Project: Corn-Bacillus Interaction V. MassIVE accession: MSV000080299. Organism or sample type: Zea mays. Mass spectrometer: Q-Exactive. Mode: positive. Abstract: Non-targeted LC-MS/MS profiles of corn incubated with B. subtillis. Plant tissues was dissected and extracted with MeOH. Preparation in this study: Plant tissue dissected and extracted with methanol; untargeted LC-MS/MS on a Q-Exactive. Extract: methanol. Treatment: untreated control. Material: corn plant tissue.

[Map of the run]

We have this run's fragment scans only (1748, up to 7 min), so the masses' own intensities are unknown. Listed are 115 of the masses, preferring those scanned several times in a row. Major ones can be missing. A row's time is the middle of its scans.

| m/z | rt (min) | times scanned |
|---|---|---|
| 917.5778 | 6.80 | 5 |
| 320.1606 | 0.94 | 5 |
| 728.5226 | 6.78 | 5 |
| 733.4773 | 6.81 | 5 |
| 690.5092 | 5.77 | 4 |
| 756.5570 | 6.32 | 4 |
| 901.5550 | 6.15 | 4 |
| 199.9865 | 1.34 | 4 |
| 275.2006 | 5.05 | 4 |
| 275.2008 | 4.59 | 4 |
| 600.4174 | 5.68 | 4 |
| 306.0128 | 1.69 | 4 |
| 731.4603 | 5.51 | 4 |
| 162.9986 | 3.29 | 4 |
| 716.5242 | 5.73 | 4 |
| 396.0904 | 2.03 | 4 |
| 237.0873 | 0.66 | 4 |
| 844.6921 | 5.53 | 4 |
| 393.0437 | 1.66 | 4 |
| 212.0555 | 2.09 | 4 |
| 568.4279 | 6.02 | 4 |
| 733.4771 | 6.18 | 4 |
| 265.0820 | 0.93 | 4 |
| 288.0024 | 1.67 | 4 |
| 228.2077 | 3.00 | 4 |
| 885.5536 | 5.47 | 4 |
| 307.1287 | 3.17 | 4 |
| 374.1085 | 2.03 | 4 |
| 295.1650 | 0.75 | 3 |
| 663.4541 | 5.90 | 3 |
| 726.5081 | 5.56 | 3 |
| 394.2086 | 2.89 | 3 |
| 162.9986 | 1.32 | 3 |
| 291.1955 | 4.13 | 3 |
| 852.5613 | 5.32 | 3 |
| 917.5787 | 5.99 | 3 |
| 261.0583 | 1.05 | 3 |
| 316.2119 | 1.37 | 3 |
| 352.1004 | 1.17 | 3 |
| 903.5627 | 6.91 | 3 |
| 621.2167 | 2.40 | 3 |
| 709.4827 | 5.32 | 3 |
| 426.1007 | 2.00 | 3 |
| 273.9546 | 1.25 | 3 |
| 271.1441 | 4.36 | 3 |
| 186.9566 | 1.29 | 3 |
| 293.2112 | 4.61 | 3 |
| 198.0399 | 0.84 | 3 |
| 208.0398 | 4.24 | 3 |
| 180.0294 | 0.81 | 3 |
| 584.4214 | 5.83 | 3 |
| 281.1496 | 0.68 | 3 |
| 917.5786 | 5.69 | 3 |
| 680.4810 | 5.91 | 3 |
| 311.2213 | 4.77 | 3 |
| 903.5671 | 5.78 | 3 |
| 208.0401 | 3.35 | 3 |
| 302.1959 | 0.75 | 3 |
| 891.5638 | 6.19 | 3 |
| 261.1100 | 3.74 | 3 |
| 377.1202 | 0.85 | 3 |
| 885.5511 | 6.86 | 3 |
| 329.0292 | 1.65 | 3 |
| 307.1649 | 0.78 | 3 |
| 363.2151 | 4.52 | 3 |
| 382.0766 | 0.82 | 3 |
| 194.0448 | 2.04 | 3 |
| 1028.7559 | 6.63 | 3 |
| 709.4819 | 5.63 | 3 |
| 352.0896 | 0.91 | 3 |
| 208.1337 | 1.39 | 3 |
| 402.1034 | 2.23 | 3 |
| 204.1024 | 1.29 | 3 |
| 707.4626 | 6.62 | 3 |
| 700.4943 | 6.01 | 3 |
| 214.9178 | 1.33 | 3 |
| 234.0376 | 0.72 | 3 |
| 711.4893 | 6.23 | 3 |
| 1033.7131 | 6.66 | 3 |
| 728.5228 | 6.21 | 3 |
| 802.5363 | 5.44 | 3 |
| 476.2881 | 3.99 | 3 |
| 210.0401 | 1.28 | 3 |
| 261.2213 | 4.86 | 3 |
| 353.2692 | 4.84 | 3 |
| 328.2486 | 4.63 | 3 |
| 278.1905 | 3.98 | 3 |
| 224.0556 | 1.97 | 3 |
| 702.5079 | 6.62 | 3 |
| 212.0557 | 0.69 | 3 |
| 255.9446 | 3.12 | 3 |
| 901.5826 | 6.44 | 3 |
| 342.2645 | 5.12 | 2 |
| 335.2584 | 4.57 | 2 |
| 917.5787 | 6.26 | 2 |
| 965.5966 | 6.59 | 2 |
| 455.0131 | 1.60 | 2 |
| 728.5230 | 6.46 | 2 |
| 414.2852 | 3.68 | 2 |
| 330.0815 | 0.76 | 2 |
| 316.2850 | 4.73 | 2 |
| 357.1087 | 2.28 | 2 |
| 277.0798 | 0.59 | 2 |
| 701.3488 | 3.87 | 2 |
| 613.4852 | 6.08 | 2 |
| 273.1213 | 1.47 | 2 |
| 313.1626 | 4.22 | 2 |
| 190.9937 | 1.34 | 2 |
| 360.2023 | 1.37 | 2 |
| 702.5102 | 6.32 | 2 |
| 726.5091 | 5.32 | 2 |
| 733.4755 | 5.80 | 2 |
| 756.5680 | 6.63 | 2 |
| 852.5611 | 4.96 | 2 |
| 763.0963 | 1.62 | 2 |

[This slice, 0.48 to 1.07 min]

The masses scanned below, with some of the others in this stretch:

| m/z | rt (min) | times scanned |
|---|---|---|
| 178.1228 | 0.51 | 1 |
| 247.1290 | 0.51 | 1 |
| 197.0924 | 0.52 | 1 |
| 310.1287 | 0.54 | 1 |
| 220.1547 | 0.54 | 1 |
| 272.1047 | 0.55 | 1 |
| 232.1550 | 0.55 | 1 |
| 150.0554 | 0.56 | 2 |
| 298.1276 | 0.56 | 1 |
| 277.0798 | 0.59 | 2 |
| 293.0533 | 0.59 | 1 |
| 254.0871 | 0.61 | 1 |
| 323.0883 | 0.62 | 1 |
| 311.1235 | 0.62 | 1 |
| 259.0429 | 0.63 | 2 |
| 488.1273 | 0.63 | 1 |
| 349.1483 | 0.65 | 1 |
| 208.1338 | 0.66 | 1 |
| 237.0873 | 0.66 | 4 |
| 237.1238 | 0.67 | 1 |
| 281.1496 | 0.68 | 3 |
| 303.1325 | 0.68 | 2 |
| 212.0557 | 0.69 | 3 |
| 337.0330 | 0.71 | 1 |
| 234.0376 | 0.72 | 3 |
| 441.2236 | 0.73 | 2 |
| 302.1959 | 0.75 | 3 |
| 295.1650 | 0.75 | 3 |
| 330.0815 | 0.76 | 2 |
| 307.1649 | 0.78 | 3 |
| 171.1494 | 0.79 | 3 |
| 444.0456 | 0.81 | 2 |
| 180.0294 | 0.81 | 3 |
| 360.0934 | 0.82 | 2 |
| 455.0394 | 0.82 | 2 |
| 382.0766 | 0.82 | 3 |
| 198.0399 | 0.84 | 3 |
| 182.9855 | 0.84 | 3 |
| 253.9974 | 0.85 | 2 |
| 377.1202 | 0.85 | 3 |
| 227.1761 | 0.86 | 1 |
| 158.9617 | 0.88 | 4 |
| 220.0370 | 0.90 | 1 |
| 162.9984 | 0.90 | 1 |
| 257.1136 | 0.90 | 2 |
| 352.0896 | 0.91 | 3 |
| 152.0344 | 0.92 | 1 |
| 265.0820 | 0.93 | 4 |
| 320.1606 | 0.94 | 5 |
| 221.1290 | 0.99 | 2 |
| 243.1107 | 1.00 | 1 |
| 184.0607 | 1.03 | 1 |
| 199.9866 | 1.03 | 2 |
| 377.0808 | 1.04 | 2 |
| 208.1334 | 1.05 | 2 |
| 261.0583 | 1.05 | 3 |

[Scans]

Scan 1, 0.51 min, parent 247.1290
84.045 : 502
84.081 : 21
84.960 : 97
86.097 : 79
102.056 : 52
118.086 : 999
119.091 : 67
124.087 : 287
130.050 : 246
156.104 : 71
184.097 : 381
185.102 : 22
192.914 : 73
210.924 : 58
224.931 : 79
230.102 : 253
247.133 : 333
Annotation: Ion C10H19N2O5+, likely [M+H]+ of C10H18N2O5; structure open. Likely class: Carboxylic acids and derivatives.
Ranked candidates for C10H18N2O5 [M+H]+:
  gamma-glutamylvaline, CC(C)C(NC(=O)CCC(N)C(=O)O)C(=O)O: 22%
  2-amino-5-[[(1S)-1-carboxybutyl]amino]-5-oxopentanoic acid, CCCC(NC(=O)CCC(N)C(=O)O)C(=O)O: 15%
  other: 63%
Peak assignments:
  84.045: C4H6NO+
  86.097: C5H12N+
  118.086: C5H12NO2+
  130.050: C5H8NO3+
  184.097: C9H14NO3+
  230.102: C10H16NO5+

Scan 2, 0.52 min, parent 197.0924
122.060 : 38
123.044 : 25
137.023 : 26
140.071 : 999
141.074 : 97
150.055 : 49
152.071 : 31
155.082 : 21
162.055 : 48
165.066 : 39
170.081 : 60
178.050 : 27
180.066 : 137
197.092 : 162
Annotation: Composition C9H13N2O3+; not identified further.
Peak assignments:
  140.071: C7H10NO2+
  150.055: C8H8NO2+
  162.055: C9H8NO2+
  170.081: C8H12NO3+
  180.066: C9H10NO3+
  197.092: C9H13N2O3+ (precursor)

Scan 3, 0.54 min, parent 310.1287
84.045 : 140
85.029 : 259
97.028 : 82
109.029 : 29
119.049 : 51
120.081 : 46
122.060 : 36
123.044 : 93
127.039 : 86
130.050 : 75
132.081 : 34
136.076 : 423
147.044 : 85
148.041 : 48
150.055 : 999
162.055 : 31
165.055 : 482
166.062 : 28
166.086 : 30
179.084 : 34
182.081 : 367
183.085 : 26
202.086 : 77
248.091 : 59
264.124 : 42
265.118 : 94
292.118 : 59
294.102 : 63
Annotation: Composition C15H20NO6+; not identified further. Likely class: Carboxylic acids and derivatives.
Peak assignments:
  84.045: C4H6NO+
  85.029: C4H5O2+
  97.028: C5H5O2+
  119.049: C8H7O+
  120.081: C8H10N+
  123.044: C7H7O2+
  127.039: C6H7O3+
  130.050: C5H8NO3+
  136.076: C8H10NO+
  147.044: C9H7O2+
  150.055: C8H8NO2+
  165.055: C9H9O3+
  182.081: C9H12NO3+
  202.086: C12H12NO2+
  248.091: C13H14NO4+
  264.124: C14H18NO4+
  292.118: C15H18NO5+

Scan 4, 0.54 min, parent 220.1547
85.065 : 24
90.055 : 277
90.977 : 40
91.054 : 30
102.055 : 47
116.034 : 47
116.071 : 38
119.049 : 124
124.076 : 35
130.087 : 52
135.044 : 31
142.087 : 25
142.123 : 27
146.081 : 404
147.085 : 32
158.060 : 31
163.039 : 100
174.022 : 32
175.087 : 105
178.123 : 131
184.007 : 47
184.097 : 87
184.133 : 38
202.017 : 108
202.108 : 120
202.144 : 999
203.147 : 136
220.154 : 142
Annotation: Ion C10H22NO4+, likely [M+H]+ of C10H21NO4; structure open.
Ranked candidates for C10H21NO4 [M+H]+:
  Miglustat, CCCCN1CC(O)C(O)C(O)C1CO: 10%
  other: 90%
Peak assignments:
  90.055: C3H8NO2+
  102.055: C4H8NO2+
  116.034: C4H6NO3+
  119.049: C8H7O+
  130.087: C6H12NO2+
  146.081: C6H12NO3+
  202.144: C10H20NO3+
  220.154: C10H22NO4+ (precursor)

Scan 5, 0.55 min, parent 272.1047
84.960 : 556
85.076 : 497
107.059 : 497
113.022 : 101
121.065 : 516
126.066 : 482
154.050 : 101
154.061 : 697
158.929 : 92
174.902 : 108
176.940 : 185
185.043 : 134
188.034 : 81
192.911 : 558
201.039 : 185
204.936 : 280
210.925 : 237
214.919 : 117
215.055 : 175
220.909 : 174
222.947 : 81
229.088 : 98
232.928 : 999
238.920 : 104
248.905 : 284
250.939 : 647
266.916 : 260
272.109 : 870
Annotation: Fragments with one fitting formula: 85.076 C4H9N2+.

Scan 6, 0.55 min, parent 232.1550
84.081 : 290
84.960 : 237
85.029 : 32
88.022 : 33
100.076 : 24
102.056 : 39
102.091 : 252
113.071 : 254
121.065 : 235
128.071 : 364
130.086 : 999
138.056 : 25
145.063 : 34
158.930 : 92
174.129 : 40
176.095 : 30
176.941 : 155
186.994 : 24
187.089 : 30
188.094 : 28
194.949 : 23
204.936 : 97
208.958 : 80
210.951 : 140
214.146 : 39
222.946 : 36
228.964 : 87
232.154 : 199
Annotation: Composition C11H22NO4+; not identified further.
Peak assignments:
  84.081: C5H10N+
  102.091: C5H12NO+
  121.065: C8H9O+
  128.071: C6H10NO2+
  130.086: C6H12NO2+
  232.154: C11H22NO4+ (precursor)

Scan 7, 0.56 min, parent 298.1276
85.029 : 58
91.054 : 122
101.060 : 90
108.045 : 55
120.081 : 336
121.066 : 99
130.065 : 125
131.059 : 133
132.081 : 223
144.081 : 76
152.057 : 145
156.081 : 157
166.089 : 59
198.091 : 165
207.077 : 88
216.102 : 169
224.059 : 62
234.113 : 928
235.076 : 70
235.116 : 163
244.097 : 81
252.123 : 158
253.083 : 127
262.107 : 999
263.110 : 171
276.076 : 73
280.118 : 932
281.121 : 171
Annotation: Ion C14H20NO6+, likely [M+H]+ of C14H19NO6; structure open. Likely class: Carboxylic acids and derivatives.
Ranked candidates for C14H19NO6 [M+H]+:
  O=C(O)C(Cc1ccccc1)NCC1(O)OCC(O)C1O: 24%
  O=C(O)C(Cc1ccccc1)NCC(=O)C(O)C(O)CO: 19%
  other: 57%
Peak assignments:
  85.029: C4H5O2+
  91.054: C7H7+
  101.060: C5H9O2+
  108.045: C6H6NO+
  120.081: C8H10N+
  130.065: C9H8N+
  132.081: C9H10N+
  144.081: C10H10N+
  156.081: C11H10N+
  198.091: C13H12NO+
  216.102: C13H14NO2+
  234.113: C13H16NO3+
  244.097: C14H14NO3+
  252.123: C13H18NO4+
  262.107: C14H16NO4+
  280.118: C14H18NO5+

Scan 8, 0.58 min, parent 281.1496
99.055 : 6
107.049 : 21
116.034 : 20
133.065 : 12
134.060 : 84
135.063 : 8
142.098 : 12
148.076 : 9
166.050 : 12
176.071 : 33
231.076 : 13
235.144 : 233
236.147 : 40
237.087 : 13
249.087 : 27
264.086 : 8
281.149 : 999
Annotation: Tentative composition C14H21N2O4+. Likely class: Carboxylic acids and derivatives.
Ranked candidates for C14H20N2O4 [M+H]+:
  CCC(C)C(N=Cc1c(CO)cnc(C)c1O)C(=O)O: 17%
  Val-Tyr, CC(C)C(N)C(=O)NC(Cc1ccc(O)cc1)C(=O)O: 3%
  other: 80%
Peak assignments:
  107.049: C7H7O+
  116.034: C4H6NO3+
  133.065: C9H9O+
  134.060: C8H8NO+
  148.076: C9H10NO+
  166.050: C8H8NO3+
  176.071: C10H10NO2+
  235.144: C13H19N2O2+
  237.087: C11H13N2O4+
  281.149: C14H21N2O4+ (precursor)

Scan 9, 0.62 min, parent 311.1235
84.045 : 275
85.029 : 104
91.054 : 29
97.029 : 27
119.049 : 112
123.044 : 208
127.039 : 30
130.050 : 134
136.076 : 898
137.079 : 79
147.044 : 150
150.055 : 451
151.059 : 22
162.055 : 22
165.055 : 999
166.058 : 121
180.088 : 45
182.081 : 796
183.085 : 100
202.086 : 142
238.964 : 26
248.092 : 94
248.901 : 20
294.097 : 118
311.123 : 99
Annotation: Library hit: Glutamyltyrosine; C14H18N2O6; [M+H]+; NC(CCC(O)=NC(Cc1ccc(O)cc1)C(=O)O)C(=O)O. Compound class: Carboxylic acids and derivatives.
Peak assignments:
  84.045: C4H6NO+
  119.049: C8H7O+
  123.044: C7H7O2+
  130.050: C5H8NO3+
  136.076: C8H10NO+ tyrosine immonium
  147.044: C9H7O2+
  165.055: C9H9O3+ (*C(Cc1ccc(O)cc1)C(=O)O)
  182.081: C9H12NO3+
  202.086: C12H12NO2+
  248.092: C13H14NO4+
  294.097: C14H16NO6+
  311.123: C14H19N2O6+ (precursor)

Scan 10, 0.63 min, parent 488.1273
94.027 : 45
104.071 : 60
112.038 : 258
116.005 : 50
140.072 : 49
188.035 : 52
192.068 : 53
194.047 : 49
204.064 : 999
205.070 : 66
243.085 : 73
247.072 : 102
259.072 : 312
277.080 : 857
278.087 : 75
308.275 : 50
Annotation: Fragments with one fitting formula: 104.071 C4H10NO2+.

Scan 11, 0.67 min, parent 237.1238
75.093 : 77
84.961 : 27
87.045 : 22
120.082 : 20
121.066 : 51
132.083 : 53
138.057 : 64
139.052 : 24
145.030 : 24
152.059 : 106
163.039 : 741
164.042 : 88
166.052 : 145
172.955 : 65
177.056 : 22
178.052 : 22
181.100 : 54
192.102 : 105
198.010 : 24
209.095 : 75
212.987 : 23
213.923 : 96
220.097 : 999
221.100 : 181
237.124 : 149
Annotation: Ion C12H17N2O3+, likely [M+H]+ of C12H16N2O3; structure open. Likely class: Cinnamic acids and derivatives.
Ranked candidates for C12H16N2O3 [M+H]+:
  N-(3-aminopropyl)-3-(3,4-dihydroxyphenyl)prop-2-enamide, NCCCNC(=O)C=Cc1ccc(O)c(O)c1 (in silico): 15%
  other: 85%
Peak assignments:
  75.093: C3H11N2+
  152.059: C7H8N2O2+•
  163.039: C9H7O3+
  192.102: C11H14NO2+
  220.097: C12H14NO3+
  237.124: C12H17N2O3+ (precursor)

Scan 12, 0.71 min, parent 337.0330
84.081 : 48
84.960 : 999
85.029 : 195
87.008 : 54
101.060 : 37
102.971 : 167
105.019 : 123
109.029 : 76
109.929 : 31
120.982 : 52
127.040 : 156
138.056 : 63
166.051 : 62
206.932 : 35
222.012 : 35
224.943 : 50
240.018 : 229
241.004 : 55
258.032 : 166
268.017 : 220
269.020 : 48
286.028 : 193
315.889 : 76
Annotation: Fragments with one fitting formula: 109.029 C6H5O2+, 87.008 C3H3O3+, 85.029 C4H5O2+.

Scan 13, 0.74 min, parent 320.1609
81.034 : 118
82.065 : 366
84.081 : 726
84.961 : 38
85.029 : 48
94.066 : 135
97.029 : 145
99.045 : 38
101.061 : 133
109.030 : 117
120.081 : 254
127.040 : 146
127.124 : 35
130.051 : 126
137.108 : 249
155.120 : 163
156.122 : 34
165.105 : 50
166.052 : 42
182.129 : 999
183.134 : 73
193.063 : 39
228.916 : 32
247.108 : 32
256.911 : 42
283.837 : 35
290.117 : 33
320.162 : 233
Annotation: Tentative composition C16H22N3O4+. Another ion of the same compound would help confirm this.
Peak assignments:
  81.034: C5H5O+
  82.065: C5H8N+
  84.081: C5H10N+
  85.029: C4H5O2+
  94.066: C6H8N+
  97.029: C5H5O2+
  101.061: C5H9O2+
  120.081: C8H10N+
  130.051: C5H8NO3+
  137.108: C8H13N2+
  182.129: C9H16N3O+
  320.162: C16H22N3O4+ (precursor)

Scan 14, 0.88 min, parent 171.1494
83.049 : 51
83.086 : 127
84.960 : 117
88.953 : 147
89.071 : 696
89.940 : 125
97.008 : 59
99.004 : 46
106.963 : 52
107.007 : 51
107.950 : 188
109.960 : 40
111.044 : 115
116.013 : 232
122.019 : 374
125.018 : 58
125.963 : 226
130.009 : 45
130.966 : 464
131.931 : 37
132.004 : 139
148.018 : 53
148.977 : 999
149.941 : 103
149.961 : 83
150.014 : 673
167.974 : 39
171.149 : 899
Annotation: Tentative composition C9H19N2O+. A better scan would help confirm this. Some main peaks are unassigned, so the spectrum may be mixed.

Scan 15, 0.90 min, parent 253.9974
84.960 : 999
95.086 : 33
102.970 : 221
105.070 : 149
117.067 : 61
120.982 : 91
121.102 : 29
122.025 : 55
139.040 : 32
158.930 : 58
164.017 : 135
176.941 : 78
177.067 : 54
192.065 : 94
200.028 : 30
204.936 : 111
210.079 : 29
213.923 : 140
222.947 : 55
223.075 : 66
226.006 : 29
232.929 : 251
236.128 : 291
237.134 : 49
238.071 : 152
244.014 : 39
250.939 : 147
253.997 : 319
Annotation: Reads as metal adduct ion. A better scan would help confirm this.

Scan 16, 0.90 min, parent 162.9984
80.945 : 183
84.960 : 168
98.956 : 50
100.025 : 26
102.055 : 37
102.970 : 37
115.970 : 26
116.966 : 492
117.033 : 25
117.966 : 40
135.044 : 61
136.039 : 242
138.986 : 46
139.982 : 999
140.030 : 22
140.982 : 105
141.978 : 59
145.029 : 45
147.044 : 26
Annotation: Reads as inorganic or metal-containing ion.

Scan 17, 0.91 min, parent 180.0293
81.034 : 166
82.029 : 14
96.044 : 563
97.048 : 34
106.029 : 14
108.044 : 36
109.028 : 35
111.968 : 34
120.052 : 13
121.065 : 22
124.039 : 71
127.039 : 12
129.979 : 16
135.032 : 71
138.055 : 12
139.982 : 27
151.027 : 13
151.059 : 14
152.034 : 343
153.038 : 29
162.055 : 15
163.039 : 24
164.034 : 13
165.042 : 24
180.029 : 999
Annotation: Composition C8H6NO4+; not identified further.
Ranked candidates for C8H5NO4 [M+H]+:
  7-hydroxy-4H-1,4-benzoxazine-2,3-dione, O=c1[nH]c2ccc(O)cc2oc1=O: 28%
  other: 72%
Peak assignments:
  81.034: C5H5O+
  96.044: C5H6NO+
  108.044: C6H6NO+
  109.028: C6H5O2+
  124.039: C6H6NO2+
  135.032: C7H5NO2+•
  152.034: C7H6NO3+
  180.029: C8H6NO4+ (precursor)

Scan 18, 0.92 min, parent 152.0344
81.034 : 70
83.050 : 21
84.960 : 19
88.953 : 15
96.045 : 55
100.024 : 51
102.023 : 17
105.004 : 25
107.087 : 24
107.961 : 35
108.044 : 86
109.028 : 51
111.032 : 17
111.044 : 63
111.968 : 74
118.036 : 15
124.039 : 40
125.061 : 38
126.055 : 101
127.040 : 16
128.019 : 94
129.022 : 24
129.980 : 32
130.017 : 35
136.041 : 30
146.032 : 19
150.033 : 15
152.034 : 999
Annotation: Composition C7H6NO3+; not identified further.

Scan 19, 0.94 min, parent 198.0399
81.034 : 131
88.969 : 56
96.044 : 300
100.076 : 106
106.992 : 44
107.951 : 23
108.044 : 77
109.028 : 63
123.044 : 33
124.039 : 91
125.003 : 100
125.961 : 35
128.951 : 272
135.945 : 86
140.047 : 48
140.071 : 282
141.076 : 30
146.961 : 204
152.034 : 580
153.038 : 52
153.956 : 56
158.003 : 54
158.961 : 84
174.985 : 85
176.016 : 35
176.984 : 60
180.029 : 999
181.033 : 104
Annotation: Ion C8H8NO5+, likely [M+H]+ of C8H7NO5; structure open.
Peak assignments:
  81.034: C5H5O+
  96.044: C5H6NO+
  108.044: C6H6NO+
  109.028: C6H5O2+
  124.039: C6H6NO2+
  152.034: C7H6NO3+
  180.029: C8H6NO4+

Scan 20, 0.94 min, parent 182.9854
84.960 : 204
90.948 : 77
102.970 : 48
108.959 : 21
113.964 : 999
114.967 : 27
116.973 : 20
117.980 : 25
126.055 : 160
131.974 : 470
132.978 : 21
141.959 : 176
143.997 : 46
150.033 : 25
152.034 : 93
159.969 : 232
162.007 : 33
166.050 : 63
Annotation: Reads as inorganic or metal-containing ion.

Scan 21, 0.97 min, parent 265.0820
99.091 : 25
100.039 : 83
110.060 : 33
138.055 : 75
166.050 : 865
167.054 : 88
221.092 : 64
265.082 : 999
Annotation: Ion C12H13N2O5+, likely [M+H]+ of C12H12N2O5; structure open.
Peak assignments:
  100.039: C4H6NO2+
  138.055: C7H8NO2+
  166.050: C8H8NO3+
  221.092: C11H13N2O3+
  265.082: C12H13N2O5+ (precursor)

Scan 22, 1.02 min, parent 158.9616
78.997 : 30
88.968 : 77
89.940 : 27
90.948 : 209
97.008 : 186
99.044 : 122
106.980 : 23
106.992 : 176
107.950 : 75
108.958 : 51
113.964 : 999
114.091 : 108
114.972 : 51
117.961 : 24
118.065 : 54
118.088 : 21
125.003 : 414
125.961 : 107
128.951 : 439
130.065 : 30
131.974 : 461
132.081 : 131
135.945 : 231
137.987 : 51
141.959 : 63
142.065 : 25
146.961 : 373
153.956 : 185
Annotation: Reads as salt cluster ion.

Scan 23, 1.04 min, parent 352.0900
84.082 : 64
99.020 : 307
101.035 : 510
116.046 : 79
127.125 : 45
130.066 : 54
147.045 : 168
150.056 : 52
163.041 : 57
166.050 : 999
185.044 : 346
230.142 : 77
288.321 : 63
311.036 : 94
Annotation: Tentative formulas, best first: C11H19N3O8P+ 0.14. Fragments with one fitting formula: 130.066 C9H8N+, 101.035 C3H5N2O2+, 84.082 C5H10N+.

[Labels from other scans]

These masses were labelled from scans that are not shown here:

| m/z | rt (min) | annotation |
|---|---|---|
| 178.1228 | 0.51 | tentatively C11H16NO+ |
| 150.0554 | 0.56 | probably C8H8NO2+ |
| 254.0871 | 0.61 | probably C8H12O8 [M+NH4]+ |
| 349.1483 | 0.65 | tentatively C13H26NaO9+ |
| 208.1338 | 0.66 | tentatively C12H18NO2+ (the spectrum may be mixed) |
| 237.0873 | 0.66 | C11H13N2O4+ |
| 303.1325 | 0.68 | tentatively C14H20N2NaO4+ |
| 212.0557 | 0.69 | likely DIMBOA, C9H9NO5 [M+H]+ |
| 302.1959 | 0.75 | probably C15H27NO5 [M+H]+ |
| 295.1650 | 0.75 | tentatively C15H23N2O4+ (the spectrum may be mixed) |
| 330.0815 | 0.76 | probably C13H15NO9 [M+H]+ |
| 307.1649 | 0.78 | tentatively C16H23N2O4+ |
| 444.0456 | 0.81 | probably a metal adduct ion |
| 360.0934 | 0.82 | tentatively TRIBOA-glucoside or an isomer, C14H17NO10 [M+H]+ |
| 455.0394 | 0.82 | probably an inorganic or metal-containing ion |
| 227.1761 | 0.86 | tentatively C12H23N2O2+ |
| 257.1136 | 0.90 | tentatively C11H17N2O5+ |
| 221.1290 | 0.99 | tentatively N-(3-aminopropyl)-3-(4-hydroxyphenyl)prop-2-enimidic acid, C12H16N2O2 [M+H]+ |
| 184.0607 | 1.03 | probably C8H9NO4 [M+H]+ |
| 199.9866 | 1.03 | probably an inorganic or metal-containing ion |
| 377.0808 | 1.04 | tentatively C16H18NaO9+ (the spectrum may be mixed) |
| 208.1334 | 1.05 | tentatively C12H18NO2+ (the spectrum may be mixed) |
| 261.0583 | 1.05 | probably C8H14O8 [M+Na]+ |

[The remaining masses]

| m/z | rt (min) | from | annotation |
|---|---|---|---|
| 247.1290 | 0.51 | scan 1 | probably C10H18N2O5 [M+H]+ |
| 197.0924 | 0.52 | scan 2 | C9H13N2O3+ |
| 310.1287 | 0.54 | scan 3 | C15H20NO6+ |
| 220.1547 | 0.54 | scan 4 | probably C10H21NO4 [M+H]+ |
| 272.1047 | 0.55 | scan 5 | unlabelled |
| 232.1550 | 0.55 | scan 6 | C11H22NO4+ |
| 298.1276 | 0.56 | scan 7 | probably C14H19NO6 [M+H]+ |
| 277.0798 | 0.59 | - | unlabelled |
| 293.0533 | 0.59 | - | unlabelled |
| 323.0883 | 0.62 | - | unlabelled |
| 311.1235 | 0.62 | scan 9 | putatively Glutamyltyrosine, C14H18N2O6 [M+H]+ |
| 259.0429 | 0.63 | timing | probably [M+Na]+ of the molecule that gives 254.0871 (C8H12O8) |
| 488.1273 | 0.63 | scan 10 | unlabelled |
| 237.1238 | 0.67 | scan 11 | probably C12H16N2O3 [M+H]+ |
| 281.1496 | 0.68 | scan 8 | tentatively C14H21N2O4+ |
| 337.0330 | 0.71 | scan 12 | unlabelled |
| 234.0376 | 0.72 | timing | probably [M+Na]+ of the molecule that gives 212.0557 (likely DIMBOA) |
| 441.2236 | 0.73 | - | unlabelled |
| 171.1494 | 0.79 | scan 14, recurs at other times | tentatively C9H19N2O+ (the spectrum may be mixed) (perhaps background, or a peak's tail) |
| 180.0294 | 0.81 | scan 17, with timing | probably [M+H-H2O]+ of the molecule that gives 198.0399 (C8H7NO5) |
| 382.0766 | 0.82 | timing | probably [M+Na]+ of the molecule that gives 360.0934 (tentatively TRIBOA-glucoside or an isomer) |
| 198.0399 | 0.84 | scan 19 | probably C8H7NO5 [M+H]+ |
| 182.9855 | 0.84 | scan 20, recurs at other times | probably an inorganic or metal-containing ion (perhaps background, or a peak's tail) |
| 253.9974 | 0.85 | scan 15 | probably a metal adduct ion |
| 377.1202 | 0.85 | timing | probably [M+NH4]+ of the molecule that gives 360.0934 (tentatively TRIBOA-glucoside or an isomer) |
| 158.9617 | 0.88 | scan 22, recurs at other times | probably a salt cluster ion (perhaps background, or a peak's tail) |
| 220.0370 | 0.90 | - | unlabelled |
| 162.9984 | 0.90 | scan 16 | probably an inorganic or metal-containing ion |
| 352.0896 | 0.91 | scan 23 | unlabelled |
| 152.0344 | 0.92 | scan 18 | probably C7H6NO3+ |
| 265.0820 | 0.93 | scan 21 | probably C12H12N2O5 [M+H]+ |
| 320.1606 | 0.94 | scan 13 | tentatively C16H22N3O4+ |
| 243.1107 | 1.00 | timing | probably [M+Na]+ of the molecule that gives 221.1290 (C12H16N2O2) |

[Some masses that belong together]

- At 0.61 min, 2 masses probably come from one molecule, C8H12O8: 254.0871 [M+NH4]+ and 259.0429 [M+Na]+.
- At 0.69 min, 2 masses probably come from one molecule, likely DIMBOA (C9H9NO5): 212.0557 [M+H]+ and 234.0376 [M+Na]+.
- At 0.82 min, 3 masses probably come from one molecule, tentatively TRIBOA-glucoside or an isomer (C14H17NO10): 360.0934 [M+H]+, 382.0766 [M+Na]+ and 377.1202 [M+NH4]+.
- At 0.84 min, 2 masses probably come from one molecule, C8H7NO5: 198.0399 [M+H]+ and 180.0294 [M+H-H2O]+.
- At 0.99 min, 2 masses probably come from one molecule, tentatively N-(3-aminopropyl)-3-(4-hydroxyphenyl)prop-2-enimidic acid (C12H16N2O2): 221.1290 [M+H]+ and 243.1107 [M+Na]+.